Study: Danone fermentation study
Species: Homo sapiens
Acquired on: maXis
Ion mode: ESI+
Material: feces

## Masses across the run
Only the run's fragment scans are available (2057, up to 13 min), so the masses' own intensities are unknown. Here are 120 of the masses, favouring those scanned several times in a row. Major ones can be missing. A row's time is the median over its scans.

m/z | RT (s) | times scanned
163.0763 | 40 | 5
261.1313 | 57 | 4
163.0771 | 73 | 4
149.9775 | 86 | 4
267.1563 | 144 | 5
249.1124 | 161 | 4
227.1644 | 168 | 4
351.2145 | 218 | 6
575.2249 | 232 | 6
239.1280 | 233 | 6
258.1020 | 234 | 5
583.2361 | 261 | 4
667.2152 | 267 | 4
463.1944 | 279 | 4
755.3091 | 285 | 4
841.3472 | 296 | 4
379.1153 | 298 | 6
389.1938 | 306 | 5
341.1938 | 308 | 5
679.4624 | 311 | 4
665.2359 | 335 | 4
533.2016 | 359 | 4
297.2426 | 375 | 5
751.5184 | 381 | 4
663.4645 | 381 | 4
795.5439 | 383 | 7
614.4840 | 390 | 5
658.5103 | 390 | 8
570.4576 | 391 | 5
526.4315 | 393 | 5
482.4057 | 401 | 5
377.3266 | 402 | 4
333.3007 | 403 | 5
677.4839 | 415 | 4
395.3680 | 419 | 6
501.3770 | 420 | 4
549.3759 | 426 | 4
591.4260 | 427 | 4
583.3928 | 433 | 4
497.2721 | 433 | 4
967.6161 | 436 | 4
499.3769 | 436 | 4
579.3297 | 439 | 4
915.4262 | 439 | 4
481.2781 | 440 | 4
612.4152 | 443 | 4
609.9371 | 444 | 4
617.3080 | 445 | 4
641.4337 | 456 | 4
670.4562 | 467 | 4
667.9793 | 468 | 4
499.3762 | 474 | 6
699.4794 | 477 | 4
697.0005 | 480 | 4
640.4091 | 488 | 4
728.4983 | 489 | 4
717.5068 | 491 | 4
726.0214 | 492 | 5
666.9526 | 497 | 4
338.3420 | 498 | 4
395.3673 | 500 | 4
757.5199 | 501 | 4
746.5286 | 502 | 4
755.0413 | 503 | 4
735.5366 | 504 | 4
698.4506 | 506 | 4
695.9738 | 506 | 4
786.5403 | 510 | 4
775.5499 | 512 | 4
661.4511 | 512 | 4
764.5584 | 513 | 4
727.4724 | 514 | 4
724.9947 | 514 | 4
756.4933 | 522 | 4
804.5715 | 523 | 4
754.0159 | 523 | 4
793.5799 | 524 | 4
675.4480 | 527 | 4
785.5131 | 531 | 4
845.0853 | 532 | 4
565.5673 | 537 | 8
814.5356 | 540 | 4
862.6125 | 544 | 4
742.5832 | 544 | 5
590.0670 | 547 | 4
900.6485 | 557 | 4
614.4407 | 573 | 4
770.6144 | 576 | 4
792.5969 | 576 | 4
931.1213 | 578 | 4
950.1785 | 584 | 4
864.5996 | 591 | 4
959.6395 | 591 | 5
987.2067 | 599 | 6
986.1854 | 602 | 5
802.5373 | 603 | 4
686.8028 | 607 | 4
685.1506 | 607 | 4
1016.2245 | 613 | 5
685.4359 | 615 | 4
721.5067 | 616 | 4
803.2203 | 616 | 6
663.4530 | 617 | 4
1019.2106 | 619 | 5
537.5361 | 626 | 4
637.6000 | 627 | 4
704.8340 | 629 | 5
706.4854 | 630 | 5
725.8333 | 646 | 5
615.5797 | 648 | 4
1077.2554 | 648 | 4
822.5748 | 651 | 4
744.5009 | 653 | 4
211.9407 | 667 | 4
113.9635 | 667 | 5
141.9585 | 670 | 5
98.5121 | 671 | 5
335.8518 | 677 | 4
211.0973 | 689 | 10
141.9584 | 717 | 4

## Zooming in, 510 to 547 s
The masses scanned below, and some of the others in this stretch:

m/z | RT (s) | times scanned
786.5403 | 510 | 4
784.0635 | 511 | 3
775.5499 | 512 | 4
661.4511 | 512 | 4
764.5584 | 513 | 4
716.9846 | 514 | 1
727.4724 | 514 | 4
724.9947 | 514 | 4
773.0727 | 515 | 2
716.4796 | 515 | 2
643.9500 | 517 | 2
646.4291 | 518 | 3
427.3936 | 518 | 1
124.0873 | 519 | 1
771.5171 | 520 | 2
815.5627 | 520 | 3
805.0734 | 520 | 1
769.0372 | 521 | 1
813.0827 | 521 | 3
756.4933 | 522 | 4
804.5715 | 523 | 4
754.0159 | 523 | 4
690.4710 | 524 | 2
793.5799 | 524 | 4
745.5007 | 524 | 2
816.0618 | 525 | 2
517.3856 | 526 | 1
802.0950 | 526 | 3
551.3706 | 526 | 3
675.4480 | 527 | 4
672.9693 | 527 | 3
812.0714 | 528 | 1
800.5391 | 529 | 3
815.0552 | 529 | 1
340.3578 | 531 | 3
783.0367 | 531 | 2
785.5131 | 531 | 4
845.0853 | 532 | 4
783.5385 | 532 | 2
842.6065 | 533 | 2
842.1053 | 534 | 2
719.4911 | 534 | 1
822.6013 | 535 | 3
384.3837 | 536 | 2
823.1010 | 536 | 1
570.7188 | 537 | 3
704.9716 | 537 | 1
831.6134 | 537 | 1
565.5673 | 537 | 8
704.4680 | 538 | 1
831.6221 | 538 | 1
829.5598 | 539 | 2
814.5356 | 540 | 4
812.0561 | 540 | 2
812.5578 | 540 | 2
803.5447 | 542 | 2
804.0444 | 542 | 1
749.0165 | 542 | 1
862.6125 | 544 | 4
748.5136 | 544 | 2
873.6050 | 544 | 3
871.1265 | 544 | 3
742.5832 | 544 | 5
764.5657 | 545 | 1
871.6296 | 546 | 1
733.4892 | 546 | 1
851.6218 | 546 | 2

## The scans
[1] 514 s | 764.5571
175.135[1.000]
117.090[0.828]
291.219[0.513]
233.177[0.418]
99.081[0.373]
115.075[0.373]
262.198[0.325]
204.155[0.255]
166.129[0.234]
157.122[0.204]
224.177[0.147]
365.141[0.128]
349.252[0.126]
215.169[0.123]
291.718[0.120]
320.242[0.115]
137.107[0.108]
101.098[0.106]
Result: Tentatively the lipid PC 36:4 (C44H80NO8P, [M+H-H2O]+). A better scan would help confirm this.
Peak formulas, by exact mass: 99.081 C6H11O+ | 115.075 C6H11O2+ | 117.090 C6H13O2+ | 157.122 C9H17O2+ | 175.135 C12H17N+• | 233.177 C15H23NO+• | 291.219 C18H29NO2+• | 349.252 C25H33O+

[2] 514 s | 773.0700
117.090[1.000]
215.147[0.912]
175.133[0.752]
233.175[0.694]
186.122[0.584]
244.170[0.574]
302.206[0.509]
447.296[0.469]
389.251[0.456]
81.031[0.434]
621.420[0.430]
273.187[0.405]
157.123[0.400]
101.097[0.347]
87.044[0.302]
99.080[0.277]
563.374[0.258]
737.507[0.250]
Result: Small ions: 101.097 C6H13O+, 87.044 C4H7O2+. Formula: undetermined. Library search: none.

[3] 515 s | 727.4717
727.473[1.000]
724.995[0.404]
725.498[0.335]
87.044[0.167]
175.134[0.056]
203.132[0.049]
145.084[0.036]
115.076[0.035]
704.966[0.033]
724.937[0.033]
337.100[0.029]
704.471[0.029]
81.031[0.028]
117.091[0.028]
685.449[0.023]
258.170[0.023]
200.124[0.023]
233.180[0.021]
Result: Small ions: 117.091 C6H13O2+, 115.076 C6H11O2+, 87.044 C4H7O2+. Formula: undetermined. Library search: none.

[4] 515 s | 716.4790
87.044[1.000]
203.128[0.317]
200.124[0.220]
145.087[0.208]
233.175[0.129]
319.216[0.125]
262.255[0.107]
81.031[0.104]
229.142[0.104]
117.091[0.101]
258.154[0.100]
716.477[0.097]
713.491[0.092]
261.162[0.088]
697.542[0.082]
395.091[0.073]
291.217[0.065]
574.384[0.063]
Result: Small ions: 145.087 C7H13O3+, 87.044 C4H7O2+. Formula: undetermined. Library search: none.

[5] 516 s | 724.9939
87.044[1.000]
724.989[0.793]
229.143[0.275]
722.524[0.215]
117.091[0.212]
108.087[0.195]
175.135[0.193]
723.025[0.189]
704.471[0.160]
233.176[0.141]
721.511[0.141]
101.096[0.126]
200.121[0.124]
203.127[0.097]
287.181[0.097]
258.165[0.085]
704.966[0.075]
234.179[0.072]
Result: Small ions: 117.091 C6H13O2+, 101.096 C6H13O+, 87.044 C4H7O2+. Formula: undetermined. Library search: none.

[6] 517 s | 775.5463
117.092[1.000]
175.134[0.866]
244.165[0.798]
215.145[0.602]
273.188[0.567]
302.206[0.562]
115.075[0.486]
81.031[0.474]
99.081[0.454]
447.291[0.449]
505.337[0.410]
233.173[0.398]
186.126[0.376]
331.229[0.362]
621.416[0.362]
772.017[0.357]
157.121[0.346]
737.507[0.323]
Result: Small ions: 117.092 C6H13O2+. Formula: undetermined. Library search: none.

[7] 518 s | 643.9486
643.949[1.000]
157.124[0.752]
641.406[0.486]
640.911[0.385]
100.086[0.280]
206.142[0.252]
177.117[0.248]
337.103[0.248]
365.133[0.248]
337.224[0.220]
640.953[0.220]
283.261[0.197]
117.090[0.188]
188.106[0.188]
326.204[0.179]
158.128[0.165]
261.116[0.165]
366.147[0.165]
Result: Small ions: 100.086 C4H10N3+. Formula: undetermined. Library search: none.

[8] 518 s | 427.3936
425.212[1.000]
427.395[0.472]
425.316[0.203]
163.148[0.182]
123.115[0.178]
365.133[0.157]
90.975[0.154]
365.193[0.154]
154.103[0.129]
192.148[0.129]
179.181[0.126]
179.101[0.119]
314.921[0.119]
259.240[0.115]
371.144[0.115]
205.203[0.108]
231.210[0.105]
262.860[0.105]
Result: Best ion formula, uncertain: C30H51O+. Some main peaks are unassigned, so the spectrum may be mixed.

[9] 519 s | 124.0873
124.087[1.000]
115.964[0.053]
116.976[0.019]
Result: Best ion formula, uncertain: C6H10N3+. A better scan would help confirm this.

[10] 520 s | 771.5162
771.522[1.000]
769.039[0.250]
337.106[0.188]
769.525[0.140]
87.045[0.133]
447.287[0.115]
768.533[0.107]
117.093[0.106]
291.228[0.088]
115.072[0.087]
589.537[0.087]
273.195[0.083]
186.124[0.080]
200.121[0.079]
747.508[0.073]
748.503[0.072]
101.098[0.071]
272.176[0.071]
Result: Formula: undetermined. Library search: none.

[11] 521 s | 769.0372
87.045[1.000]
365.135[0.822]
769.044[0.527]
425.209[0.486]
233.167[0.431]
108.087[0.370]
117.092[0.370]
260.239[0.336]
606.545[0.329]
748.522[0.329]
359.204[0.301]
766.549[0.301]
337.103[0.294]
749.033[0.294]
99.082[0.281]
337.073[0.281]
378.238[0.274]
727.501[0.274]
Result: Mass differences fit HF to 749.033. Formula: undetermined. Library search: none.

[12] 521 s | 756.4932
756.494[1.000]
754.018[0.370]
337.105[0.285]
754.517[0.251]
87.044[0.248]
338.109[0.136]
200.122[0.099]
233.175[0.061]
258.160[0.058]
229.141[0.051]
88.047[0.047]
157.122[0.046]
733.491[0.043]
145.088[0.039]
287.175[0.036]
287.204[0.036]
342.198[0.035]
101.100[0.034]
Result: Small ions: 157.122 C9H17O2+, 87.044 C4H7O2+. Formula: undetermined. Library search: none.

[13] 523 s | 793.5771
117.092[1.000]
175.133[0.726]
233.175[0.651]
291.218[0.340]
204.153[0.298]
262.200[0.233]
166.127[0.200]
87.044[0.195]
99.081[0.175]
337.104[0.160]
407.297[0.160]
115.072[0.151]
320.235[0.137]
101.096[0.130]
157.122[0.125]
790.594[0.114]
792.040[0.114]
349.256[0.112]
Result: Small ions: 157.122 C9H17O2+, 117.092 C6H13O2+, 101.096 C6H13O+, 99.081 C6H11O+, 87.044 C4H7O2+. Formula: undetermined. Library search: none.

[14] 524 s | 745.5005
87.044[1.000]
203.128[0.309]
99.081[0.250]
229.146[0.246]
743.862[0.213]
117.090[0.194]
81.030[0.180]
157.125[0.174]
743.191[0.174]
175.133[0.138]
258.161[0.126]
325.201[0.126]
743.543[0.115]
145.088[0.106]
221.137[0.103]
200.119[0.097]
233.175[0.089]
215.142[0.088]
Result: Small ions: 99.081 C6H11O+, 87.044 C4H7O2+. Formula: undetermined. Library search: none.

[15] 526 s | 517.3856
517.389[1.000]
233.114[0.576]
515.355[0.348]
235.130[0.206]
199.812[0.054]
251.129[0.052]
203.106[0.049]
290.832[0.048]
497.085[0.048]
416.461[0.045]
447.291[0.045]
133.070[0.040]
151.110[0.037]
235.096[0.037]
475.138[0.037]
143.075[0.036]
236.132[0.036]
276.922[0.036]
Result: Likely formula C30H54O5 ([M+Na]+, ion C30H54NaO5+). A better scan would help confirm this.
Peak formulas, by exact mass: 203.106 C13H15O2+ | 233.114 C12H18NaO3+ | 235.130 C12H20NaO3+ | 517.389 C30H54NaO5+ (precursor)

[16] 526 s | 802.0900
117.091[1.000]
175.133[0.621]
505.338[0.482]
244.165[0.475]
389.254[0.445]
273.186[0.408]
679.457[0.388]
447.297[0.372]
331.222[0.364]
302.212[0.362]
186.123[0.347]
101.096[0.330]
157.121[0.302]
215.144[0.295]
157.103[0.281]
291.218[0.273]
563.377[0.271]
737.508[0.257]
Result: Small ions: 117.091 C6H13O2+, 101.096 C6H13O+. Formula: undetermined. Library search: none.

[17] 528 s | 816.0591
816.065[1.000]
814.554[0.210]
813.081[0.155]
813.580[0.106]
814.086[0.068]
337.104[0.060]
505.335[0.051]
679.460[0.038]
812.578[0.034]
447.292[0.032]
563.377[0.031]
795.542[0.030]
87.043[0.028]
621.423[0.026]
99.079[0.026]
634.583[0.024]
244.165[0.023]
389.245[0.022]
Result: Small ions: 87.043 C4H7O2+. Formula: undetermined. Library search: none.

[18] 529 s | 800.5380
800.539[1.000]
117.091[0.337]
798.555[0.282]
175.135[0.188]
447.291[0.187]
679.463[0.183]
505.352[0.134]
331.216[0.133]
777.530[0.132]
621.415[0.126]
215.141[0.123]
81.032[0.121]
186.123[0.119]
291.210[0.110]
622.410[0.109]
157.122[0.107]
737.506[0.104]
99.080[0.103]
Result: Best ion formula, uncertain: C43H79NO10P+. A better scan would help confirm this.
Peak formulas, by exact mass: 81.032 C5H5O+ | 99.080 C6H11O+ | 117.091 C6H13O2+ | 157.122 C9H17O2+ | 175.135 C12H17N+• | 215.141 C15H19O+ | 291.210 C22H27+ | 447.291 C26H42NO3P+• | 505.352 C30H49O6+ | 622.410 C31H61NO9P+ (C12H18O lost) | 800.539 C43H79NO10P+ (precursor)

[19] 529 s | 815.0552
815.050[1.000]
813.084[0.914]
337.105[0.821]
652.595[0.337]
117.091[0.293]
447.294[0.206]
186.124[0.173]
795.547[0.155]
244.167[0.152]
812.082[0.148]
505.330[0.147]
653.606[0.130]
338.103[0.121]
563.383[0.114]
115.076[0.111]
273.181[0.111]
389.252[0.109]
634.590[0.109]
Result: Small ions: 117.091 C6H13O2+. Formula: undetermined. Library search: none.

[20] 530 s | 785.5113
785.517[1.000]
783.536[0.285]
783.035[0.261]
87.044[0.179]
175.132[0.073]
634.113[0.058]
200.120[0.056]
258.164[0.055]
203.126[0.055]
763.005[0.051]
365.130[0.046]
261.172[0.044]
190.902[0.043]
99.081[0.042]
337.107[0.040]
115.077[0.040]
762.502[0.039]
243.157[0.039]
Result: Small ions: 99.081 C6H11O+, 87.044 C4H7O2+. Formula: undetermined. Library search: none.

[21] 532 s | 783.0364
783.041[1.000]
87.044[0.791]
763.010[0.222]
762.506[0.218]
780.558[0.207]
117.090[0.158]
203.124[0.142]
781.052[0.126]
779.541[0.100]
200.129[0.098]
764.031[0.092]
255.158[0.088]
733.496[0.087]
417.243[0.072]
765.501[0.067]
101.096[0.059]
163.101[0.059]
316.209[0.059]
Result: Small ions: 101.096 C6H13O+, 87.044 C4H7O2+. Formula: undetermined. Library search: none.

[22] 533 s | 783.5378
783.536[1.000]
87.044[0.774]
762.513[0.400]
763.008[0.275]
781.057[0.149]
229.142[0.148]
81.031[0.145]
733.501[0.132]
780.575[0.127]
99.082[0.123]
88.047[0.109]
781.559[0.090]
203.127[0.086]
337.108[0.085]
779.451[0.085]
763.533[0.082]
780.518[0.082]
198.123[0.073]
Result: Mass differences fit HF to 763.533. Small ions: 87.044 C4H7O2+. Formula: undetermined. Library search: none.

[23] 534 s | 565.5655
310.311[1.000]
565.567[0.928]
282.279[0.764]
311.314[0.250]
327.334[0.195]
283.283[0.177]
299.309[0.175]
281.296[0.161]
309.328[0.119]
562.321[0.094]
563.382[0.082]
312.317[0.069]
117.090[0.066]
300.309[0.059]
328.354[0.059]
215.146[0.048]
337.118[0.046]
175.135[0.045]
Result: Likely N-[2-(hexadecanoylamino)ethyl]octadecanamide, CCCCCCCCCCCCCCCCCC(=O)NCCNC(=O)CCCCCCCCCCCCCCC or a close isomer (C36H72N2O2, [M+H]+). A better scan would help confirm this.
Peak formulas, by exact mass: 117.090 C6H13O2+ | 281.296 C18H37N2+ | 282.279 C18H36NO+ | 309.328 C20H41N2+ | 310.311 C20H40NO+ | 565.567 C36H73N2O2+ (precursor)

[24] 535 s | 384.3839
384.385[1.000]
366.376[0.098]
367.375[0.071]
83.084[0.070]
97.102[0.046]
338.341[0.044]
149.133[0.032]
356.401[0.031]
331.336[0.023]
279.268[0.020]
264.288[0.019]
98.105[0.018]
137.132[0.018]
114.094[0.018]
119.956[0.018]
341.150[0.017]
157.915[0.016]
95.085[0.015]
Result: Best ion formula, uncertain: C24H50NO2+.

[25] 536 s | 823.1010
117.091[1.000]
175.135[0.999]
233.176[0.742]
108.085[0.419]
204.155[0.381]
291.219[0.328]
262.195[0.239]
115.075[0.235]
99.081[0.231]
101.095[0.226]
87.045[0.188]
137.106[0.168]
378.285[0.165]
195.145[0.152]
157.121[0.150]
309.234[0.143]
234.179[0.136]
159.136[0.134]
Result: Small ions: 137.106 C8H13N2+, 117.091 C6H13O2+, 99.081 C6H11O+. Formula: undetermined. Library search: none.

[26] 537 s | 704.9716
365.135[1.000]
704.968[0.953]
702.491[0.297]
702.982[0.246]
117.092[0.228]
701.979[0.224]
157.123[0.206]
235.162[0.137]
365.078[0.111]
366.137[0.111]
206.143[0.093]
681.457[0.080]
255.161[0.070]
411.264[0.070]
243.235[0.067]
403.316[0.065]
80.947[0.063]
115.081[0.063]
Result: Ranked ion formulas (unconfirmed): C18H21BrF2KN4O16+, score 1.00. If right, neutral C18H21BrF2N4O16, [M+K]+. Under C18H21BrF2KN4O16+: assigned product ions: 365.135 C17H21N2O7+, 157.123 C9H17O2+. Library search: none.

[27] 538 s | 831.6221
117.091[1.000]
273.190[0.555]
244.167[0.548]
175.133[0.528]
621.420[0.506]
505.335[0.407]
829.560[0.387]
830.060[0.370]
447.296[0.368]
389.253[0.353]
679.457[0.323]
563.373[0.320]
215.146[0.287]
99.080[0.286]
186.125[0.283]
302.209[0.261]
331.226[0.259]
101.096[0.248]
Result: Small ions: 117.091 C6H13O2+. Formula: undetermined. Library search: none.

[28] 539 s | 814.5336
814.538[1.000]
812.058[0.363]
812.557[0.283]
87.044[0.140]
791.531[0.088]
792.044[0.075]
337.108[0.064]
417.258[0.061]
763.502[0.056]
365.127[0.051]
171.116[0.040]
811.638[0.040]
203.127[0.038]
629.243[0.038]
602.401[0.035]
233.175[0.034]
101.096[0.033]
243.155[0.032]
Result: Small ions: 171.116 C13H15+, 87.044 C4H7O2+. Formula: undetermined. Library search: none.

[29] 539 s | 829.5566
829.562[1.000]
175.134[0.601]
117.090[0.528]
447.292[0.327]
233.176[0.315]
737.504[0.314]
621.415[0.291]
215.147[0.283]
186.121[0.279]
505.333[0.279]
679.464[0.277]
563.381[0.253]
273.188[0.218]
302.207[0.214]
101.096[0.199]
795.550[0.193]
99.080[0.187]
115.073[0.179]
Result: Formula: undetermined. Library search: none.

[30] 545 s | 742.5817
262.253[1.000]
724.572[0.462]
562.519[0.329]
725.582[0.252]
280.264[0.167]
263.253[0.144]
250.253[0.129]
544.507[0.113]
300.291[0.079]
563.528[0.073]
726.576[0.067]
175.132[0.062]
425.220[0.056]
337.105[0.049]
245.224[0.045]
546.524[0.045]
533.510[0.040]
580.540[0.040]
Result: Composition C42H80NO9+; not identified further. Likely class: Sphingolipids.
Peak formulas, by exact mass: 175.132 C9H19O3+ | 250.253 C17H32N+ | 262.253 C18H32N+ | 280.264 C18H34NO+ | 533.510 C39H65+ | 544.507 C36H66NO2+ (C6H14O7 lost) | 546.524 C36H68NO2+ (C6H12O7 lost) | 562.519 C36H68NO3+ (C6H12O6 lost) | 724.572 C42H78NO8+ (H2O lost) | 725.582 C42H79NO8+•

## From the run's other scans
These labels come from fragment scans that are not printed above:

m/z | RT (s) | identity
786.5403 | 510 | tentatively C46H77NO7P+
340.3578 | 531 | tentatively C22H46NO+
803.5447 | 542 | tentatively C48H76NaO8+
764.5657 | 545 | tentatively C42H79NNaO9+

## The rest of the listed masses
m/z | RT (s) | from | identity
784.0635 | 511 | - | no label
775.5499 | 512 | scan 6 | no label
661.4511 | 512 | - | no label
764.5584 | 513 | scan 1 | tentatively PC 36:4, C44H80NO8P [M+H-H2O]+
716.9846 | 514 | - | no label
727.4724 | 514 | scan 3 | no label
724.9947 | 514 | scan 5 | no label
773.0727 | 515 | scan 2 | no label
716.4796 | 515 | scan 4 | no label
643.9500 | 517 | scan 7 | no label
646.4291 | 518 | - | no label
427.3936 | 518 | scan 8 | tentatively C30H51O+ (the spectrum may be mixed)
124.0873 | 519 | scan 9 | tentatively C6H10N3+
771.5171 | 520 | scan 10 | no label
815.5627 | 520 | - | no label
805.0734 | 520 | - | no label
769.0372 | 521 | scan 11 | no label
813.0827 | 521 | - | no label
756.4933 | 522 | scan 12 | no label
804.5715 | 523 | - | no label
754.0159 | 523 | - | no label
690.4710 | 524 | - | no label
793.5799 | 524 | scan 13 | no label
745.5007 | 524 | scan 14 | no label
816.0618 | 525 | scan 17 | no label
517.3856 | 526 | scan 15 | probably C30H54O5 [M+Na]+
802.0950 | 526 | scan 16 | no label
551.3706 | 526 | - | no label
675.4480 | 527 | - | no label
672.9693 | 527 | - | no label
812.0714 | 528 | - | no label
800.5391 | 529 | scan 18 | tentatively C43H79NO10P+
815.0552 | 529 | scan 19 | no label
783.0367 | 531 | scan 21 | no label
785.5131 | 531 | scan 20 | no label
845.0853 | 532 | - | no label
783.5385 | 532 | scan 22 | no label
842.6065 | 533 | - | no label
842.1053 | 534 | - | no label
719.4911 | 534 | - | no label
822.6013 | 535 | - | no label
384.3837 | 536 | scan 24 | tentatively C24H50NO2+
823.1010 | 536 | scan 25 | no label
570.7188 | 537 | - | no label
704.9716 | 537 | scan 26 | no label
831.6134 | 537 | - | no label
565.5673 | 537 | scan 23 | likely N-[2-(hexadecanoylamino)ethyl]octadecanamide or an isomer, C36H72N2O2 [M+H]+, usually a lab contaminant
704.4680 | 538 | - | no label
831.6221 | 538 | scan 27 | no label
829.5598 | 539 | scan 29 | no label
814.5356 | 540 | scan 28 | no label
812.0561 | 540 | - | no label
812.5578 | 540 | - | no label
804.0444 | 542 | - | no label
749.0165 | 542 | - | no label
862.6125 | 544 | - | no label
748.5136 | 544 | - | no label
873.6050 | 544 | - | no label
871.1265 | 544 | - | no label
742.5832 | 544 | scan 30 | C42H80NO9+
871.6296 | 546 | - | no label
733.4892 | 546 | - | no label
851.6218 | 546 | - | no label